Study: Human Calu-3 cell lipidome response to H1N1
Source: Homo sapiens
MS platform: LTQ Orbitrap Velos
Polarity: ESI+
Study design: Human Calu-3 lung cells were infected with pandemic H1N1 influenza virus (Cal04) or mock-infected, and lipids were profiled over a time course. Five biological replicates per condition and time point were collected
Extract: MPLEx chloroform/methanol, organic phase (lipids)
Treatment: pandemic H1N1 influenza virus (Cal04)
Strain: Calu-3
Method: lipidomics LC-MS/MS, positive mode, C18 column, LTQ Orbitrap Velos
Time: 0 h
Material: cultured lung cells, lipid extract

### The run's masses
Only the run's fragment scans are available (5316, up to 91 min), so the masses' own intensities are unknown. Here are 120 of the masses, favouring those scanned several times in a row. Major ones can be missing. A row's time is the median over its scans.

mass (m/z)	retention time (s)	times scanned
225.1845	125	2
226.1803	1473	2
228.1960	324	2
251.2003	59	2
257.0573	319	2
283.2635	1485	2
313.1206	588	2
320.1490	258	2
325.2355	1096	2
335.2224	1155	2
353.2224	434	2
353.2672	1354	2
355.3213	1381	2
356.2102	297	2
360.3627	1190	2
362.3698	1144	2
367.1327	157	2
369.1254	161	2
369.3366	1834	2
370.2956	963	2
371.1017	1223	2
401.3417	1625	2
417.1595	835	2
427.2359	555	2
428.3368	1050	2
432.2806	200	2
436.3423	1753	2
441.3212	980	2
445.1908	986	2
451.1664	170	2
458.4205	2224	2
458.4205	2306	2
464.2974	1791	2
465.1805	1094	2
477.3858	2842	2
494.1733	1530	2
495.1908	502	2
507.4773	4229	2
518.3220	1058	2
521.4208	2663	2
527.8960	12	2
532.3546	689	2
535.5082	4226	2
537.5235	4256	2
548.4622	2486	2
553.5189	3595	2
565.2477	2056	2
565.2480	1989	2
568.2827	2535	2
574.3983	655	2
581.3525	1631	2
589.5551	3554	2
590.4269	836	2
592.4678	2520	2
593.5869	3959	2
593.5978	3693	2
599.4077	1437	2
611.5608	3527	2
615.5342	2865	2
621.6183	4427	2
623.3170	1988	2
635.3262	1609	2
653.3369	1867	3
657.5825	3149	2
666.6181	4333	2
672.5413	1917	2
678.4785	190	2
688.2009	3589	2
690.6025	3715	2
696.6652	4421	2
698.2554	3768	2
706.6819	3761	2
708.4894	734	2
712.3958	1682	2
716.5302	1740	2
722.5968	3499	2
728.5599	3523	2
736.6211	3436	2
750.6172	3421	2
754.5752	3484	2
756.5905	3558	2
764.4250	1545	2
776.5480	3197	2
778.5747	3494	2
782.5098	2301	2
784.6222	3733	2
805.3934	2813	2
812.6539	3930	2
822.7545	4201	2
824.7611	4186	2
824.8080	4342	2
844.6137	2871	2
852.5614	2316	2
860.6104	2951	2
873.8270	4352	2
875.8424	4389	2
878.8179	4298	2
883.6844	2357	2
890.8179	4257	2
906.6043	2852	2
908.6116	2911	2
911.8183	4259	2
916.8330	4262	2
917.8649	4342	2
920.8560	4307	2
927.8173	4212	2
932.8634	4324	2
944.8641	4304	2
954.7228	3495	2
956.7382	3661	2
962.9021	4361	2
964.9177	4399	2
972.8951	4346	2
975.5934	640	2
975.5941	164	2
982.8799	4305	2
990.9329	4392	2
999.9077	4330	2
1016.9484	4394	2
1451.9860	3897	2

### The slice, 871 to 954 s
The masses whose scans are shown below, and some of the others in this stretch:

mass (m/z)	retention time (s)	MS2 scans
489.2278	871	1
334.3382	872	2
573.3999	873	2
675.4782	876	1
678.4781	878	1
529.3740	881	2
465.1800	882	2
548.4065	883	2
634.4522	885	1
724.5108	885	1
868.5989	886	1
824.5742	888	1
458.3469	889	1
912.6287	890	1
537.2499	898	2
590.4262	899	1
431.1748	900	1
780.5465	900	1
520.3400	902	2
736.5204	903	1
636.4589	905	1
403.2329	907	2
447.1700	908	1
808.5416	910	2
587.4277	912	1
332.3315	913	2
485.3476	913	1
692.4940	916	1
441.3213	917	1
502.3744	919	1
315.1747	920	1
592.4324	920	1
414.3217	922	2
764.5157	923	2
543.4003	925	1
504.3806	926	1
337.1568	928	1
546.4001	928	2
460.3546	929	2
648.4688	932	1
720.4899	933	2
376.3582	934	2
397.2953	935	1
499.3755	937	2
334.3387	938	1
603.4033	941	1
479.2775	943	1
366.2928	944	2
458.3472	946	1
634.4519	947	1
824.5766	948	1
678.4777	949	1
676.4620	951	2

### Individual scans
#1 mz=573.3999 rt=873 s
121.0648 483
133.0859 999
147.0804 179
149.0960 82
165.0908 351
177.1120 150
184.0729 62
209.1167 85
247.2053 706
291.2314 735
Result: Tentatively CCCCCCCCCc1ccc(OCCOCCOCCOCCOCCOCCOCCOCCO)cc1 (C31H56O9, [M+H]+).
Chance of each structure for C31H56O9 [M+H]+:
- CCCCCCCCCc1ccc(OCCOCCOCCOCCOCCOCCOCCOCCO)cc1, p=0.54
- CCCCCCC(C)(C)c1ccc(OCCOCCOCCOCCOCCOCCOCCOCCO)cc1, p=0.03
- CCC(C)CCC(CC)c1ccc(OCCOCCOCCOCCOCCOCCOCCOCCO)cc1, p=0.03
- something else, p=0.40
Fragment ions:
- 291.2314 C19H31O2+
- 247.2053 C17H27O+
- 209.1167 C12H17O3+
- 165.0908 C10H13O2+
- 149.0960 C10H13O+
- 147.0804 C10H11O+
- 121.0648 C8H9O+

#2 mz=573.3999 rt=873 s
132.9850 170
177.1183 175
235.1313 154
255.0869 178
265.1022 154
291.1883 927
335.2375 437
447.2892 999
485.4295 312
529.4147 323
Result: Best ion formula, uncertain: C31H57O9+. This scan alone may not settle the call. Much of the strong signal is not assigned to this ion.

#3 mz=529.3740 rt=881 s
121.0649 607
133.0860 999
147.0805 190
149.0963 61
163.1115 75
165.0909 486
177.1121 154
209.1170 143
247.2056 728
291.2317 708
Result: [M+H]+ of C29H52O8; a weak lead is CCCCCCCCCc1ccc(OCCOCCOCCOCCOCCOCCOCCO)cc1 or something close to it.
Chance of each structure for C29H52O8 [M+H]+:
- CCCCCCCCCc1ccc(OCCOCCOCCOCCOCCOCCOCCO)cc1, p=0.38
- CCCCCCC(C)(C)c1ccc(OCCOCCOCCOCCOCCOCCOCCO)cc1, p=0.07
- CCCCCCCCCc1ccccc1OCCOCCOCCOCCOCCOCCOCCO, p=0.05
- something else, p=0.50
Fragment ions:
- 291.2317 C19H31O2+
- 247.2056 C17H27O+
- 209.1170 C12H17O3+
- 165.0909 C10H13O2+
- 163.1115 C11H15O+
- 149.0963 C10H13O+
- 147.0805 C10H11O+
- 121.0649 C8H9O+

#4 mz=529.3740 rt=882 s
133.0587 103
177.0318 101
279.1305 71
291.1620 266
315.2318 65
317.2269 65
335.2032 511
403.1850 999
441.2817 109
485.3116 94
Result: Composition C29H53O8+; not identified further. This scan alone may not settle the call. Much of the strong signal is not assigned to this ion.

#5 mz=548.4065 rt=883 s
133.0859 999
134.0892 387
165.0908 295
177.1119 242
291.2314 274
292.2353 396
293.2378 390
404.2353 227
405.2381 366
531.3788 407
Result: Mass differences fit NH3 to 531.3788. Formula candidates: C31H54N3O5+, score 0.71. Under C31H54N3O5+: fragments: 531.3788 C31H51N2O5+, 405.2381 C22H33N2O5+, 291.2314 C19H31O2+, 165.0908 C10H13O2+. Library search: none.

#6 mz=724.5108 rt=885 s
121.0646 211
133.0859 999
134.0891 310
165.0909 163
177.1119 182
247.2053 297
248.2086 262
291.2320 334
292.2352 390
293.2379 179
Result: Low-mass fragments fit 133.0859 C6H13O3+, 121.0646 C8H9O+. No confident formula. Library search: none.

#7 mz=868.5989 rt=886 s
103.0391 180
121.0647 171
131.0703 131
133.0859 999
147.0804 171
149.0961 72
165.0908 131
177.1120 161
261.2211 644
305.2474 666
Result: Low-mass fragments fit 149.0961 C10H13O+, 133.0859 C6H13O3+, 131.0703 C6H11O3+, 121.0647 C8H9O+, 103.0391 C4H7O3+. No confident formula. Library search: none.

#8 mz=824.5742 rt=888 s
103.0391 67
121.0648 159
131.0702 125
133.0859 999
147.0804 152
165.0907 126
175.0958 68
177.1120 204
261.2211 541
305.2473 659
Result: Best ion formula, uncertain: C42H82NO14+.
Chance of each structure for C42H78O14 [M+NH4]+:
- CCCCCCCCCCc1ccc(OCCOCCOCCOCCOCCOCCOCCOCCOCCOCCOCCOCCOCCO)cc1 (in silico), p=0.19
- something else, p=0.81
Fragment ions:
- 305.2473 C20H33O2+
- 261.2211 C18H29O+
- 177.1120 C8H17O4+
- 175.0958 C8H15O4+
- 165.0907 C10H13O2+
- 147.0804 C10H11O+
- 133.0859 C6H13O3+
- 131.0702 C6H11O3+
- 121.0648 C8H9O+
- 103.0391 C4H7O3+

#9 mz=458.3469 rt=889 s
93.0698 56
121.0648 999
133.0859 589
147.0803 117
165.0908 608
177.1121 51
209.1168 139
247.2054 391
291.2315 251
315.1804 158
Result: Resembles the [M+NH4]+ spectrum of MG 18:3 (m/z 370.2952); the precursor differs by +C4H8O2. That gives C25H44O6 ([M+NH4]+). The link is tentative.
Fragment ions:
- 315.1804 C16H27O6+
- 247.2054 C17H27O+
- 209.1168 C12H17O3+
- 165.0908 C10H13O2+
- 147.0803 C10H11O+
- 121.0648 C8H9O+
- 93.0698 C7H9+

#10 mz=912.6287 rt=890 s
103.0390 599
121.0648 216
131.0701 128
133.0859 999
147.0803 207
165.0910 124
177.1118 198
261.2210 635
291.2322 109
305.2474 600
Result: Low-mass fragments fit 133.0859 C6H13O3+, 131.0701 C6H11O3+, 121.0648 C8H9O+, 103.0390 C4H7O3+. No confident formula. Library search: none.

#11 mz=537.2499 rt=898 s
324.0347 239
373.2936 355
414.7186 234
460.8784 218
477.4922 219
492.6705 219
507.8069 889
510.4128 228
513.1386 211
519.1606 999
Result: Reads as siloxane background ion. This scan alone may not settle the call.

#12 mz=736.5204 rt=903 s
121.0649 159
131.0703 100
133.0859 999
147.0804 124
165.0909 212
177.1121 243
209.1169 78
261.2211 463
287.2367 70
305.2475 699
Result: Likely formula C38H70O12 ([M+NH4]+, ion C38H74NO12+).
Chance of each structure for C38H70O12 [M+NH4]+:
- CCCCCCCCCCc1ccc(OCCOCCOCCOCCOCCOCCOCCOCCOCCOCCOCCO)cc1 (in silico), p=0.21
- something else, p=0.79
Fragment ions:
- 305.2475 C20H33O2+
- 287.2367 C20H31O+
- 261.2211 C18H29O+
- 209.1169 C12H17O3+
- 177.1121 C8H17O4+
- 165.0909 C10H13O2+
- 147.0804 C10H11O+
- 133.0859 C6H13O3+
- 131.0703 C6H11O3+
- 121.0649 C8H9O+

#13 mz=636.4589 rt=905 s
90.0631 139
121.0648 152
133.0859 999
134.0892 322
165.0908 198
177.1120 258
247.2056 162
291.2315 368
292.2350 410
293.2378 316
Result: Low-mass fragments fit 133.0859 C6H13O3+, 121.0648 C8H9O+. No confident formula. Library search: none.

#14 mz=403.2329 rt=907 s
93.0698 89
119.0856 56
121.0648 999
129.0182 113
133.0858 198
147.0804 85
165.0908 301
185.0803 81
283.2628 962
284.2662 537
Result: Best ion formula, uncertain: C20H35O8+.
Chance of each structure for C20H34O8 [M+H]+:
- OCCOCCOCCOCCOCCOCCOCCOc1ccccc1, p=0.13
- something else, p=0.87
Fragment ions:
- 185.0803 C9H13O4+
- 165.0908 C10H13O2+
- 147.0804 C10H11O+
- 133.0858 C6H13O3+
- 129.0182 C5H5O4+
- 121.0648 C8H9O+
- 119.0856 C9H11+
- 93.0698 C7H9+

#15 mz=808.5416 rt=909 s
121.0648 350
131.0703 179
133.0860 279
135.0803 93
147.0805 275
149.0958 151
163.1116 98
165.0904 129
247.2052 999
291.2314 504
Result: Best ion formula, uncertain: C41H78NO14+.
Chance of each structure for C41H74O14 [M+NH4]+:
- CCCCCCCCCc1ccc(OCCOCCOCCOCCOCCOCCOCCOCCOCCOCCOCCOCCOC(C)=O)cc1, p=0.22
- CCCCCCCCCc1ccc(OCCOCCOCCOCCOCCOCCOCCOCCOCCOCCOCCOCCC(=O)OC)cc1, p=0.09
- something else, p=0.69
Fragment ions:
- 291.2314 C19H31O2+
- 247.2052 C17H27O+
- 165.0904 C10H13O2+
- 163.1116 C11H15O+
- 149.0958 C10H13O+
- 147.0805 C10H11O+
- 135.0803 C9H11O+
- 133.0860 C6H13O3+
- 131.0703 C6H11O3+
- 121.0648 C8H9O+

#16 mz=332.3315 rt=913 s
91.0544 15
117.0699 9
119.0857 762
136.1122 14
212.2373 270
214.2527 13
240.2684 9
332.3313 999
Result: Composition C23H42N+; not identified further.
Fragment ions:
- 332.3313 C23H42N+ (precursor)
- 212.2373 C14H30N+
- 119.0857 C9H11+

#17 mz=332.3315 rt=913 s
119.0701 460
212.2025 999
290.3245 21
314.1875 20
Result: Best ion formula, uncertain: C23H42N+.

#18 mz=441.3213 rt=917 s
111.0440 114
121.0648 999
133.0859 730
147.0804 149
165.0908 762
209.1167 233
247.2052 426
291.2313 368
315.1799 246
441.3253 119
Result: [M+H]+ of C25H44O6; a weak lead is CCCCCCCCCc1ccc(OCCOCCOCCOCCOCCO)cc1 or something close to it.
Chance of each structure for C25H44O6 [M+H]+:
- CCCCCCCCCc1ccc(OCCOCCOCCOCCOCCO)cc1, p=0.11
- CCCCCCC(C)(C)c1ccc(OCCOCCOCCOCCOCCO)cc1, p=0.09
- CCC(C)CCC(CC)c1ccc(OCCOCCOCCOCCOCCO)cc1, p=0.04
- something else, p=0.76
Fragment ions:
- 441.3253 C25H45O6+ (precursor)
- 315.1799 C16H27O6+
- 291.2313 C19H31O2+
- 247.2052 C17H27O+
- 209.1167 C12H17O3+
- 165.0908 C10H13O2+
- 147.0804 C10H11O+
- 121.0648 C8H9O+
- 111.0440 C6H7O2+

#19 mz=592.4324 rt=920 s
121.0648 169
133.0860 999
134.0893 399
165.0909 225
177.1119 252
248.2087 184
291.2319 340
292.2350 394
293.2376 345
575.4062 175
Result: Mass differences fit NH3 to 575.4062. Low-mass fragments fit 133.0860 C6H13O3+, 121.0648 C8H9O+. No confident formula. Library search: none.

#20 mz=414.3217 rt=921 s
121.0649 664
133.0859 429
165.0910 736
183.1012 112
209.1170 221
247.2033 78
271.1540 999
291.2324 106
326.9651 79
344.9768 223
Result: Likely formula C23H40O5 ([M+NH4]+, ion C23H44NO5+).
Fragment ions:
- 271.1540 C14H23O5+
- 209.1170 C12H17O3+
- 183.1012 C10H15O3+
- 165.0910 C10H13O2+
- 121.0649 C8H9O+

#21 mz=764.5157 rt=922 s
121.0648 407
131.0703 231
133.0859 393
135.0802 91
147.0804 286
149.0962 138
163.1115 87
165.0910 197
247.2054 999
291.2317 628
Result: Best ion formula, uncertain: C39H74NO13+. Likely class: Phenol ethers.
Fragment ions:
- 291.2317 C19H31O2+
- 247.2054 C17H27O+
- 165.0910 C10H13O2+
- 163.1115 C11H15O+
- 149.0962 C10H13O+
- 147.0804 C10H11O+
- 135.0802 C9H11O+
- 133.0859 C6H13O3+
- 131.0703 C6H11O3+
- 121.0648 C8H9O+

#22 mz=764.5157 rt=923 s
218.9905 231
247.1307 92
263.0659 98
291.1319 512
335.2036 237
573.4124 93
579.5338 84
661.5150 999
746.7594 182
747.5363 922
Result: Best ion formula, uncertain: C39H74NO13+. This scan alone may not settle the call.

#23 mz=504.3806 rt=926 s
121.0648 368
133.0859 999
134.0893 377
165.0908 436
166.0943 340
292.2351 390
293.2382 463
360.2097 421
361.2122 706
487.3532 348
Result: Mass differences fit NH3 to 487.3532. Low-mass fragments fit 133.0859 C6H13O3+, 121.0648 C8H9O+. No confident formula. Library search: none.

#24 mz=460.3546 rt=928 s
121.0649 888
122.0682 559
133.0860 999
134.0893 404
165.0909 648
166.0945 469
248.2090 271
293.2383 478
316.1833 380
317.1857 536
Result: Low-mass fragments fit 133.0860 C6H13O3+, 121.0649 C8H9O+. No confident formula. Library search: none.

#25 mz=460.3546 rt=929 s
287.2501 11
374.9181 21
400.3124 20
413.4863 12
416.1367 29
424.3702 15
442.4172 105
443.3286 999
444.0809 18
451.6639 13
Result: Mass differences fit NH3 to 443.3286. Formula candidates: C27H46N3O3+, score 0.72; C25H51NO4P+, score 0.26. If right, neutral C27H45N3O3, [M+H]+. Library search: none.

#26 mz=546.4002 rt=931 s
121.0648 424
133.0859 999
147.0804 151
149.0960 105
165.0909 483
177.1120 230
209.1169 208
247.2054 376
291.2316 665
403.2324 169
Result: [M+NH4]+ of C29H52O8; a weak lead is CCCCCCCCCc1ccc(OCCOCCOCCOCCOCCOCCOCCO)cc1 or something close to it.
Chance of each structure for C29H52O8 [M+NH4]+:
- CCCCCCCCCc1ccc(OCCOCCOCCOCCOCCOCCOCCO)cc1, p=0.18
- CCCCCCC(C)(C)c1ccc(OCCOCCOCCOCCOCCOCCOCCO)cc1, p=0.17
- something else, p=0.65
Fragment ions:
- 403.2324 C20H35O8+
- 291.2316 C19H31O2+
- 247.2054 C17H27O+
- 209.1169 C12H17O3+
- 165.0909 C10H13O2+
- 149.0960 C10H13O+
- 147.0804 C10H11O+
- 121.0648 C8H9O+

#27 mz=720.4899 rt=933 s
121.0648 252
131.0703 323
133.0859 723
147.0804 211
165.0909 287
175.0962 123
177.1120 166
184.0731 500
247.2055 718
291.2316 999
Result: Formula candidates: C37H70NO12+, score 0.58. If right, neutral C37H66O12, [M+NH4]+. Under C37H70NO12+: fragments: 291.2316 C19H31O2+, 247.2055 C17H27O+, 177.1120 C8H17O4+, 175.0962 C8H15O4+, 165.0909 C10H13O2+, 147.0804 C10H11O+, 133.0859 C6H13O3+, 131.0703 C6H11O3+, 121.0648 C8H9O+. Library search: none.

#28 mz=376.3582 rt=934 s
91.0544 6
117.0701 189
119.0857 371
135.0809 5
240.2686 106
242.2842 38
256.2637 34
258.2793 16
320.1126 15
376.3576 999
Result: Likely formula C25H46NO ([M]+, ion C25H46NO+). Likely class: Benzene and substituted derivatives.
Chance of each structure for C25H46NO [M]+:
- CCc1ccc(C[N+](C)(C)CCCCCCCCCCCCCCO)cc1 (in silico), p=0.15
- something else, p=0.85
Fragment ions:
- 376.3576 C25H46NO+ (precursor)
- 258.2793 C16H36NO+
- 256.2637 C16H34NO+
- 242.2842 C16H36N+
- 240.2686 C16H34N+
- 119.0857 C9H11+
- 117.0701 C9H9+

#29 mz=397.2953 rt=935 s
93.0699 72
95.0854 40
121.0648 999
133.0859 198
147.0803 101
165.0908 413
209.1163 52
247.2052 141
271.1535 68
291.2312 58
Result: [M+H]+ of C23H40O5; a weak lead is nonoxynol 4, CCCCCCCCCc1ccc(OCCOCCOCCOCCO)cc1 or something close to it.
Chance of each structure for C23H40O5 [M+H]+:
- nonoxynol 4, CCCCCCCCCc1ccc(OCCOCCOCCOCCO)cc1, p=0.06
- CCCCCCC(C)(C)c1ccc(OCCOCCOCCOCCO)cc1, p=0.06
- something else, p=0.88
Fragment ions:
- 291.2312 C19H31O2+
- 271.1535 C14H23O5+
- 247.2052 C17H27O+
- 209.1163 C12H17O3+
- 165.0908 C10H13O2+
- 147.0803 C10H11O+
- 121.0648 C8H9O+
- 95.0854 C7H11+
- 93.0699 C7H9+

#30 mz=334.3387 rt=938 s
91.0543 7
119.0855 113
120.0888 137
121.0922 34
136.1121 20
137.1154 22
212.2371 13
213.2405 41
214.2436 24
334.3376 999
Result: Low-mass fragments fit 119.0855 C9H11+, 91.0543 C7H7+. No confident formula. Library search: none.

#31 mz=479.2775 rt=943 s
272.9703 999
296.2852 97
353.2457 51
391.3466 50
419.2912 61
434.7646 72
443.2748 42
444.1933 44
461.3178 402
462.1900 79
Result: Composition C25H44KO6+; not identified further. Another ion of the same compound would help confirm this.

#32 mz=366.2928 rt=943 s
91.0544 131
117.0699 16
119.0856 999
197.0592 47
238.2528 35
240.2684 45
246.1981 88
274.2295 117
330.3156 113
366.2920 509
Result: Likely formula C23H40ClN ([M+H]+, ion C23H41ClN+).
Fragment ions:
- 366.2920 C23H41ClN+ (precursor)
- 330.3156 C23H40N+ (HCl lost)
- 274.2295 C16H33ClN+ (C7H8 lost)
- 246.1981 C14H29ClN+
- 240.2684 C16H34N+
- 119.0856 C9H11+
- 91.0544 C7H7+

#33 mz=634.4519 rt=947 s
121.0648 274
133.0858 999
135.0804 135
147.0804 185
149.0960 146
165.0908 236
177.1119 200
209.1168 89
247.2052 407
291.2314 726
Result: Tentatively Nonoxynol-9, CCCCCCCCCc1ccc(OCCOCCOCCOCCOCCOCCOCCOCCOCCO)cc1 (C33H60O10, [M+NH4]+). Likely class: Phenol ethers.
Chance of each structure for C33H60O10 [M+NH4]+:
- Nonoxynol-9, CCCCCCCCCc1ccc(OCCOCCOCCOCCOCCOCCOCCOCCOCCO)cc1, p=0.52
- CCC(C)CCC(CC)c1ccc(OCCOCCOCCOCCOCCOCCOCCOCCOCCO)cc1, p=0.07
- CCC(C)CC(C)(CC)c1ccc(OCCOCCOCCOCCOCCOCCOCCOCCOCCO)cc1, p=0.06
- CCCCCCC(C)(C)c1ccc(OCCOCCOCCOCCOCCOCCOCCOCCOCCO)cc1, p=0.05
- something else, p=0.30
Fragment ions:
- 291.2314 C19H31O2+
- 247.2052 C17H27O+
- 209.1168 C12H17O3+
- 177.1119 C8H17O4+
- 165.0908 C10H13O2+
- 149.0960 C10H13O+
- 147.0804 C10H11O+
- 135.0804 C9H11O+
- 133.0858 C6H13O3+
- 121.0648 C8H9O+

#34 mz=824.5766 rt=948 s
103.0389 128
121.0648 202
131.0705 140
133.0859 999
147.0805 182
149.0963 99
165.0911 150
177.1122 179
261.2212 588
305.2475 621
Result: Best ion formula, uncertain: C42H82NO14+.
Chance of each structure for C42H78O14 [M+NH4]+:
- CCCCCCCCCCc1ccc(OCCOCCOCCOCCOCCOCCOCCOCCOCCOCCOCCOCCOCCO)cc1 (in silico), p=0.19
- something else, p=0.81
Fragment ions:
- 305.2475 C20H33O2+
- 261.2212 C18H29O+
- 177.1122 C8H17O4+
- 165.0911 C10H13O2+
- 149.0963 C10H13O+
- 147.0805 C10H11O+
- 133.0859 C6H13O3+
- 131.0705 C6H11O3+
- 121.0648 C8H9O+
- 103.0389 C4H7O3+

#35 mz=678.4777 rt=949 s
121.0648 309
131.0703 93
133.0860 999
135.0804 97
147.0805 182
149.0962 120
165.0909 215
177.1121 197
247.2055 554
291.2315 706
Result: [M+NH4]+ of C35H64O11; a weak lead is CCCCCCCCCc1ccc(OCCOCCOCCOCCOCCOCCOCCOCCOCCOCCO)cc1 or something close to it. Likely class: Phenol ethers.
Chance of each structure for C35H64O11 [M+NH4]+:
- CCCCCCCCCc1ccc(OCCOCCOCCOCCOCCOCCOCCOCCOCCOCCO)cc1, p=0.18
- CC(C)CC(C)CC(C)c1ccc(OCCOCCOCCOCCOCCOCCOCCOCCOCCOCCO)cc1, p=0.06
- CCC(C)CCC(CC)c1ccc(OCCOCCOCCOCCOCCOCCOCCOCCOCCOCCO)cc1, p=0.06
- CCCCCCC(C)(C)c1ccc(OCCOCCOCCOCCOCCOCCOCCOCCOCCOCCO)cc1, p=0.04
- CC(C)CCCCCCc1ccc(OCCOCCOCCOCCOCCOCCOCCOCCOCCOCCO)cc1, p=0.03
- something else, p=0.63
Fragment ions:
- 291.2315 C19H31O2+
- 247.2055 C17H27O+
- 177.1121 C8H17O4+
- 165.0909 C10H13O2+
- 149.0962 C10H13O+
- 147.0805 C10H11O+
- 135.0804 C9H11O+
- 133.0860 C6H13O3+
- 131.0703 C6H11O3+
- 121.0648 C8H9O+

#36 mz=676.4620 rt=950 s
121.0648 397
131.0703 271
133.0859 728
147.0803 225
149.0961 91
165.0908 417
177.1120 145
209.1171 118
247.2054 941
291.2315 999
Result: [M+NH4]+ of C35H62O11; a weak lead is CCCCCCCCCc1ccc(OCCOCCOCCOCCOCCOCCOCCOCCOCCOCC=O)cc1 or something close to it.
Fragment ions:
- 291.2315 C19H31O2+
- 247.2054 C17H27O+
- 209.1171 C12H17O3+
- 177.1120 C8H17O4+
- 165.0908 C10H13O2+
- 149.0961 C10H13O+
- 147.0803 C10H11O+
- 133.0859 C6H13O3+
- 131.0703 C6H11O3+
- 121.0648 C8H9O+

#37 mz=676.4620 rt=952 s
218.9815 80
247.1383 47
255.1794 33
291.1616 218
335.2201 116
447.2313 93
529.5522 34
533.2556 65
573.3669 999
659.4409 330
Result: Composition C35H66NO11+; not identified further. This scan alone may not settle the call.

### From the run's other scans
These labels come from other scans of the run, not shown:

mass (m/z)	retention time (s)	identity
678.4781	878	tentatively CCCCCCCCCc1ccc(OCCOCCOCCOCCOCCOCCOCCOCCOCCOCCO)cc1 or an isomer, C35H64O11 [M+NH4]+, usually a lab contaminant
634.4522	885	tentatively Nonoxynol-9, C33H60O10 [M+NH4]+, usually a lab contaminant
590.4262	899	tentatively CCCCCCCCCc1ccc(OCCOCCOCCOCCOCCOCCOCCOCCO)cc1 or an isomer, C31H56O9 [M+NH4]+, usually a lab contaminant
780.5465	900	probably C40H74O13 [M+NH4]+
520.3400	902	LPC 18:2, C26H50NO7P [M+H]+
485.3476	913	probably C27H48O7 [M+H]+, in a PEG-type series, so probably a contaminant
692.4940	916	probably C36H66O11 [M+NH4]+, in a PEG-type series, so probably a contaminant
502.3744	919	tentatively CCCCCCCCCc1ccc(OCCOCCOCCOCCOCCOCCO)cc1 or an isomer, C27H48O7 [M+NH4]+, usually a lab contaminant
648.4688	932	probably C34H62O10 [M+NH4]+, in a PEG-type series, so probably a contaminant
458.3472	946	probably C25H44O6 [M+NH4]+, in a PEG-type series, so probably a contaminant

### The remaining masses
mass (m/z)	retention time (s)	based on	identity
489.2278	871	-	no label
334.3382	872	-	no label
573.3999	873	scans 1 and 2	tentatively CCCCCCCCCc1ccc(OCCOCCOCCOCCOCCOCCOCCOCCO)cc1, C31H56O9 [M+H]+, usually a lab contaminant
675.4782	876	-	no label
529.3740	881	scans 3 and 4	tentatively CCCCCCCCCc1ccc(OCCOCCOCCOCCOCCOCCOCCO)cc1 or an isomer, C29H52O8 [M+H]+, usually a lab contaminant
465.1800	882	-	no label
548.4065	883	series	likely a PEG-type polymer or detergent, one of a series with steps of C2H4O
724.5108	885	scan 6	no label
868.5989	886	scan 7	no label
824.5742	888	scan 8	tentatively C42H82NO14+
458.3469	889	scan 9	probably C25H44O6 [M+NH4]+
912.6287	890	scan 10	no label
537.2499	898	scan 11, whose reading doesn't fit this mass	no label
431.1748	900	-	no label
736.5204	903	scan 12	probably C38H70O12 [M+NH4]+
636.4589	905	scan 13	no label
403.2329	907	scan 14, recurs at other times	tentatively C20H35O8+ (perhaps background, or a peak's tail)
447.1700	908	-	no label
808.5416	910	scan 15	tentatively C41H78NO14+, in a PEG-type series, so probably a contaminant
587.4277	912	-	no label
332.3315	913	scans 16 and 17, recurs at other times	C23H42N+ (perhaps background, or a peak's tail)
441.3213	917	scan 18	tentatively CCCCCCCCCc1ccc(OCCOCCOCCOCCOCCO)cc1 or an isomer, C25H44O6 [M+H]+, usually a lab contaminant
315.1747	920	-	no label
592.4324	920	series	likely a PEG-type polymer or detergent, one of a series with steps of C2H4O
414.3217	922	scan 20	probably C23H40O5 [M+NH4]+, in a PEG-type series, so probably a contaminant
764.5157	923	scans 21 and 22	tentatively C39H74NO13+, in a PEG-type series, so probably a contaminant
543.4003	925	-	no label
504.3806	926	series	likely a PEG-type polymer or detergent, one of a series with steps of C2H4O
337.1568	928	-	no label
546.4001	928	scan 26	tentatively CCCCCCCCCc1ccc(OCCOCCOCCOCCOCCOCCOCCO)cc1 or an isomer, C29H52O8 [M+NH4]+, usually a lab contaminant
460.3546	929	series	likely a PEG-type polymer or detergent, one of a series with steps of C2H4O
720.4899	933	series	likely a PEG-type polymer or detergent, one of a series with steps of C2H4O
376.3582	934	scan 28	probably C25H46NO [M]+
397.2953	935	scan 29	tentatively nonoxynol 4 or an isomer, C23H40O5 [M+H]+, usually a lab contaminant
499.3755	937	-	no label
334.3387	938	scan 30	no label
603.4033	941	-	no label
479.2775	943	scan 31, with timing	probably [M+K]+ of the molecule that gives 458.3472 (C25H44O6), in a PEG-type series, so probably a contaminant
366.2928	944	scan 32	probably C23H40ClN [M+H]+
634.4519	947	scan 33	tentatively Nonoxynol-9, C33H60O10 [M+NH4]+, usually a lab contaminant
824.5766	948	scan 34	tentatively C42H82NO14+
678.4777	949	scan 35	tentatively CCCCCCCCCc1ccc(OCCOCCOCCOCCOCCOCCOCCOCCOCCOCCO)cc1 or an isomer, C35H64O11 [M+NH4]+, usually a lab contaminant
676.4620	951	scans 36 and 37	tentatively CCCCCCCCCc1ccc(OCCOCCOCCOCCOCCOCCOCCOCCOCCOCC=O)cc1 or an isomer, C35H62O11 [M+NH4]+, usually a lab contaminant

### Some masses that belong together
- At 946 s, 2 masses probably come from one molecule, C25H44O6, in a PEG-type series, so probably a contaminant: 458.3472 [M+NH4]+ and 479.2775 [M+K]+.